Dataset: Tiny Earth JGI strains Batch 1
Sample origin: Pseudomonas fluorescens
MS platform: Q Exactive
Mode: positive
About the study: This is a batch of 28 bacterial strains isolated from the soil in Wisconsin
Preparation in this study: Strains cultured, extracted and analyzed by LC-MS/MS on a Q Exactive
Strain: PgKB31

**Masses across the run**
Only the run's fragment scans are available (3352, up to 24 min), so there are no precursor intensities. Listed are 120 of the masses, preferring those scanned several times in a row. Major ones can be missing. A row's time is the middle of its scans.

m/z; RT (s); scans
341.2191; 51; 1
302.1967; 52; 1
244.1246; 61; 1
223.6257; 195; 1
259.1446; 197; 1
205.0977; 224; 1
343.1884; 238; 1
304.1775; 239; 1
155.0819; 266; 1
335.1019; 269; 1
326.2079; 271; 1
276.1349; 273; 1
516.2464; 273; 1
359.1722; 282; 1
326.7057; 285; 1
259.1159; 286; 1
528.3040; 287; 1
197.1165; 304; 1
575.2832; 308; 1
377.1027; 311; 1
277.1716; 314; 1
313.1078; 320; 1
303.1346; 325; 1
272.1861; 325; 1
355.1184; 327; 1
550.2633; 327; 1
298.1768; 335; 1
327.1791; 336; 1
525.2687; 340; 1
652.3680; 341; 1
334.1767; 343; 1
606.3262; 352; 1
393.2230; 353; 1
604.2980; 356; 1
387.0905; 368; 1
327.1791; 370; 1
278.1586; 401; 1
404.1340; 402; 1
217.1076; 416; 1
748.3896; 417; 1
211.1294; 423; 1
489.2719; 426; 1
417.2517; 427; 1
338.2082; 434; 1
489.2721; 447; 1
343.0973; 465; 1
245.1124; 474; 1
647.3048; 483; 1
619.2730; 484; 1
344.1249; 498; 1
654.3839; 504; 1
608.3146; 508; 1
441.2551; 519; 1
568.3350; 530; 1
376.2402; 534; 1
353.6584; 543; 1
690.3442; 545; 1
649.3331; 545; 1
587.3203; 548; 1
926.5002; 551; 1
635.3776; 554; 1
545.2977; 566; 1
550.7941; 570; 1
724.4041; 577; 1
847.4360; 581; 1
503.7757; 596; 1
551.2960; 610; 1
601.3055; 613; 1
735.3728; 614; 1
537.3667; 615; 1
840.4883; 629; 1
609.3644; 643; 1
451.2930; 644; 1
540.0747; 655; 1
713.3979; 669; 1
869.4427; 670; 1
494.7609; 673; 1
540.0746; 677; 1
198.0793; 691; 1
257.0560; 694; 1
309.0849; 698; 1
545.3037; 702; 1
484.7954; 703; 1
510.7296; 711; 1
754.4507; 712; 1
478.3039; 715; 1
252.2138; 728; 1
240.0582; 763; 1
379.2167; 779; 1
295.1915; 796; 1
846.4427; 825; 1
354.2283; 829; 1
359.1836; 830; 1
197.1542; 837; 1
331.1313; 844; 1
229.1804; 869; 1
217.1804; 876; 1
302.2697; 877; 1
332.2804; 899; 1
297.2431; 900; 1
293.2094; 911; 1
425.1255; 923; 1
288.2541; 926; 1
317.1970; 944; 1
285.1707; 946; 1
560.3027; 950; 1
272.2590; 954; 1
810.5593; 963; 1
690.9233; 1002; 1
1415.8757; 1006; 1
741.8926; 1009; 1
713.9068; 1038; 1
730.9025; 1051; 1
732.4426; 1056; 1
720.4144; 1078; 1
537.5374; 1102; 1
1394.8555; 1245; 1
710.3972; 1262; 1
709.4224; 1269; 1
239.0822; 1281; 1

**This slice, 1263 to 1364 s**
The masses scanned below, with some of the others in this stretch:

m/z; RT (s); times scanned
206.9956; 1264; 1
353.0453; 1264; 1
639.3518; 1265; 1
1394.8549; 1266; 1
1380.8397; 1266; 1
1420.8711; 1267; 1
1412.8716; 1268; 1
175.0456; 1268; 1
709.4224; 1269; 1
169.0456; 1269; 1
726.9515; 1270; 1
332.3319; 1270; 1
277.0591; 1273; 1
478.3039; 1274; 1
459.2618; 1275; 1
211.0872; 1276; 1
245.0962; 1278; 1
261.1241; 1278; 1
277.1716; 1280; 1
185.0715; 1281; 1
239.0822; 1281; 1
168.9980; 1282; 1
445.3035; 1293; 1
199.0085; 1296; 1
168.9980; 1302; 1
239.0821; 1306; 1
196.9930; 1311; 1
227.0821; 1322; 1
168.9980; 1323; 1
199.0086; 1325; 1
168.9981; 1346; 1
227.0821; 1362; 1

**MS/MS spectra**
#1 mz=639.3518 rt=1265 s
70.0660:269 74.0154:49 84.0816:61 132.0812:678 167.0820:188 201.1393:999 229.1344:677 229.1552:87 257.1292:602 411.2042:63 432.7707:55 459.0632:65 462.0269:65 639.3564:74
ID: Likely formula C33H46N6O7 ([M+H]+, ion C33H47N6O7+).
Peaks:
m/z 70.0660 C4H8N+
m/z 84.0816 C5H10N+
m/z 132.0812 C9H10N+
m/z 167.0820 C8H11N2O2+
m/z 201.1393 C13H17N2+
m/z 229.1344 C14H17N2O+
m/z 229.1552 C11H21N2O3+
m/z 257.1292 C15H17N2O2+
m/z 411.2042 C22H27N4O4+
m/z 639.3564 C33H47N6O7+ precursor

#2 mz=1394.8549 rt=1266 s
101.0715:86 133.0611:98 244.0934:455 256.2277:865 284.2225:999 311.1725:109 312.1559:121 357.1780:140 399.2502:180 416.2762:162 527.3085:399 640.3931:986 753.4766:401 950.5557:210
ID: [M+H]+ of C66H115N13O19; a weak lead is Gacamide A, CCCCCCCC(O)CC(=O)NC(CC(C)C)C(=O)NC(CC(=O)O)C(=O)NC(CCC(N)=O)C(=O)NC(C(=O)NC(CC(C)C)C(=O)NC(CCC(N)=O)C(=O)NC1COC(=O)C(C(C)CC)NC(=O)C(CO)NC(=O)C(CC(C)C)NC(=O)C(CC(C)C)NC1=O)C(C)CC or something close to it. Class: Peptidomimetics.
Peaks:
m/z 101.0715 C4H9N2O+
m/z 133.0611 C4H9N2O3+
m/z 244.0934 C9H14N3O5+
m/z 256.2277 C15H30NO2+
m/z 284.2225 C16H30NO3+
m/z 311.1725 C14H23N4O4+
m/z 312.1559 C14H22N3O5+
m/z 357.1780 C15H25N4O6+
m/z 399.2502 C20H35N2O6+
m/z 416.2762 C20H38N3O6+

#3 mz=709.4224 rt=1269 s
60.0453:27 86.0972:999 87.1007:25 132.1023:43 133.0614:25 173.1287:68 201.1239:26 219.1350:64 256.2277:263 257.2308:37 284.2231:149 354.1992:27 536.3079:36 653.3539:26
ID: Fragments with one fitting formula: 173.1287 C8H17N2O2+, 86.0972 C5H12N+. No confident formula. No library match.

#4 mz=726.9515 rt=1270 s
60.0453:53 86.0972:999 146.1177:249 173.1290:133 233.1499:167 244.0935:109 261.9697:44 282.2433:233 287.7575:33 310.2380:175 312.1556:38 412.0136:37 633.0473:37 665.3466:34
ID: Fragments with one fitting formula: 173.1290 C8H17N2O2+, 146.1177 C7H16NO2+, 86.0972 C5H12N+. No confident formula. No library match.

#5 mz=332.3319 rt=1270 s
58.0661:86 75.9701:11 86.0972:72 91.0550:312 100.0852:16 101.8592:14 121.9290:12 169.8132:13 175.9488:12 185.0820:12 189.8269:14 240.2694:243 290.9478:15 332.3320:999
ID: Benzyl-dimethyl-tetradecylammonium, CCCCCCCCCCCCCC[N+](C)(C)Cc1ccccc1 or a close isomer (C23H42N, [M]+). Class: Benzene and substituted derivatives.
Peaks:
m/z 58.0661 C3H8N+
m/z 86.0972 C5H12N+
m/z 91.0550 C7H7+
m/z 240.2694 C16H34N+ (C7H8 lost)
m/z 332.3320 C23H42N+ precursor

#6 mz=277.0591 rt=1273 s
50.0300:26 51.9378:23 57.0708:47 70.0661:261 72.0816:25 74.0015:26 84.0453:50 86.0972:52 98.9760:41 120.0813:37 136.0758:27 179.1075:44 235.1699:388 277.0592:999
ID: Fragments with one fitting formula: 136.0758 C8H10NO+, 120.0813 C8H10N+, 86.0972 C5H12N+. No confident formula. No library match.

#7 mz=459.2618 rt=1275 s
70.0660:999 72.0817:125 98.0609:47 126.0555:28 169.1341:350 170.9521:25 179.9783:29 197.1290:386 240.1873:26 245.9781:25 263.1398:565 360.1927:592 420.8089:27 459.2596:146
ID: Likely formula C24H34N4O5 ([M+H]+, ion C24H35N4O5+). Class: Polypeptides.
Structure candidates for C24H34N4O5 [M+H]+, most likely first:
0.22 CC(C)C(N)C(=O)N1CCCC1C(=O)N1CCCC1C(=O)NC(Cc1ccccc1)C(=O)O (in silico)
0.78 none of these
Peaks:
m/z 70.0660 C4H8N+
m/z 72.0817 C4H10N+
m/z 98.0609 C5H8NO+
m/z 169.1341 C9H17N2O+
m/z 197.1290 C10H17N2O2+
m/z 263.1398 C14H19N2O3+
m/z 360.1927 C19H26N3O4+ (C5H9NO lost)
m/z 459.2596 C24H35N4O5+ precursor

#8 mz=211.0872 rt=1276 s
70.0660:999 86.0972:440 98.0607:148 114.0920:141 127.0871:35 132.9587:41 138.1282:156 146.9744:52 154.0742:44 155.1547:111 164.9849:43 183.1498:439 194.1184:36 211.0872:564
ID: Best ion formula, uncertain: C13H11N2O+. The call may need more than this one scan.

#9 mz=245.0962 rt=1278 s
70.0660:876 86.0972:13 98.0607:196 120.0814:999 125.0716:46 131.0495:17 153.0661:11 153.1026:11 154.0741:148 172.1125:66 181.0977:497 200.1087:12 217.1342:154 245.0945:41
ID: Likely formula C10H16N2O3S ([M+H]+, ion C10H17N2O3S+). Class: Carboxylic acids and derivatives.
Structure candidates for C10H16N2O3S [M+H]+, most likely first:
0.34 Cyclo(L-Pro-OMet), C[S+]([O-])CCC1NC(=O)C2CCCN2C1=O
0.66 none of these
Peaks:
m/z 70.0660 C4H8N+
m/z 98.0607 C5H8NO+
m/z 120.0814 C8H10N+
m/z 125.0716 C6H9N2O+
m/z 154.0741 C7H10N2O2+•
m/z 181.0977 C9H13N2O2+ (CH4OS lost)
m/z 245.0945 C10H17N2O3S+ precursor

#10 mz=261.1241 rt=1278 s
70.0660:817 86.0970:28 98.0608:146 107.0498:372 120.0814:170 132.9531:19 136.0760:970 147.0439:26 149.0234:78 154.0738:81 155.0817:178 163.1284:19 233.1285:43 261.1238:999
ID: [M+H]+, C14H16N2O3, O=C1C(Cc2ccc(O)cc2)N=C(O)C2CCCN12, cyclo(tyrosyl-prolyl) [level 2]. Compound class: Carboxylic acids and derivatives.
Peaks:
m/z 70.0660 C4H8N+ pyrrolinium (proline/pyrrolidine immonium)
m/z 98.0608 C5H8NO+
m/z 107.0498 C7H7O+ hydroxybenzyl
m/z 136.0760 C8H10NO+ tyrosine immonium
m/z 147.0439 C9H7O2+
m/z 155.0817 C7H11N2O2+ (piece *C1N=C(O)C2CCCN2C1=O)
m/z 233.1285 C13H17N2O2+ (CO lost)
m/z 261.1238 C14H17N2O3+ precursor

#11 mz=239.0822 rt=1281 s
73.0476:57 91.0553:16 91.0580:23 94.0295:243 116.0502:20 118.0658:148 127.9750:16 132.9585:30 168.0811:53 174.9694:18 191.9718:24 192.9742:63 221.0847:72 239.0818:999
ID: Likely formula C14H10N2O2 ([M+H]+, ion C14H11N2O2+).
Structure candidates for C14H10N2O2 [M+H]+, most likely first:
0.16 3-benzylpyrrolo[1,2-a]pyrazine-1,4-dione, O=C1N=C(Cc2ccccc2)C(=O)n2cccc21
0.84 none of these
Peaks:
m/z 91.0553 C7H7+
m/z 94.0295 C5H4NO+
m/z 116.0502 C8H6N+
m/z 118.0658 C8H8N+
m/z 168.0811 C12H10N+ (C2HNO2 lost)
m/z 239.0818 C14H11N2O2+ precursor

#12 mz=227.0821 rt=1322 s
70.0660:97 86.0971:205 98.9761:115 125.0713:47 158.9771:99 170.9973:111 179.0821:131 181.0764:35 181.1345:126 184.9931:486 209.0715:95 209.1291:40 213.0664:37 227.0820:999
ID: Best ion formula, uncertain: C13H11N2O2+. The call may need more than this one scan.

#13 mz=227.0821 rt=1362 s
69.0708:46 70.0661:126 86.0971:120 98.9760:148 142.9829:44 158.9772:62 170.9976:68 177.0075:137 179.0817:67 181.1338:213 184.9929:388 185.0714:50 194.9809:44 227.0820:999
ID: Best ion formula, uncertain: C13H11N2O2+. The call may need more than this one scan.

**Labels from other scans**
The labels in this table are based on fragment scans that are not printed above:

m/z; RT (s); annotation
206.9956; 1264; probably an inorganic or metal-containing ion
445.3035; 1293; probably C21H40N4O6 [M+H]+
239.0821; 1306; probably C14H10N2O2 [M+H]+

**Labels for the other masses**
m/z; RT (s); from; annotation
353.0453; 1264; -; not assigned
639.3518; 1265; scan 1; probably C33H46N6O7 [M+H]+
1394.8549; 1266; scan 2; tentatively Gacamide A or an isomer, C66H115N13O19 [M+H]+
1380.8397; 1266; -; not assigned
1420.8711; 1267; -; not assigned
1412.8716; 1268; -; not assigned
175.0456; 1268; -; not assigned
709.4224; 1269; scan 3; not assigned
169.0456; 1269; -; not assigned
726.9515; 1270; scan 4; not assigned
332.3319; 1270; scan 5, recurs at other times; Benzyl-dimethyl-tetradecylammonium or an isomer, C23H42N [M]+, usually a lab contaminant (perhaps background, or a peak's tail)
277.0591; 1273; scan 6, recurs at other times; not assigned (perhaps background, or a peak's tail)
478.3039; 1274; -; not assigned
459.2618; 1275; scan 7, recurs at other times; probably C24H34N4O5 [M+H]+ (perhaps background, or a peak's tail)
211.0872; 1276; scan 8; tentatively C13H11N2O+
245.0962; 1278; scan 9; probably C10H16N2O3S [M+H]+
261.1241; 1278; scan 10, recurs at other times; putatively cyclo(tyrosyl-prolyl), C14H16N2O3 [M+H]+ (perhaps background, or a peak's tail)
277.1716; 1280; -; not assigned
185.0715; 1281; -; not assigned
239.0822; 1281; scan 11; probably C14H10N2O2 [M+H]+
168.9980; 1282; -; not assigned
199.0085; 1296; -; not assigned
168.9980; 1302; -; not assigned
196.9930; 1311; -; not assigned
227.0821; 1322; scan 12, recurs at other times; tentatively C13H11N2O2+ (perhaps background, or a peak's tail)
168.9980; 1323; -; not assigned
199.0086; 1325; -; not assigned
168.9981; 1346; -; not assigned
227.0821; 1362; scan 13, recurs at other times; tentatively C13H11N2O2+ (perhaps background, or a peak's tail)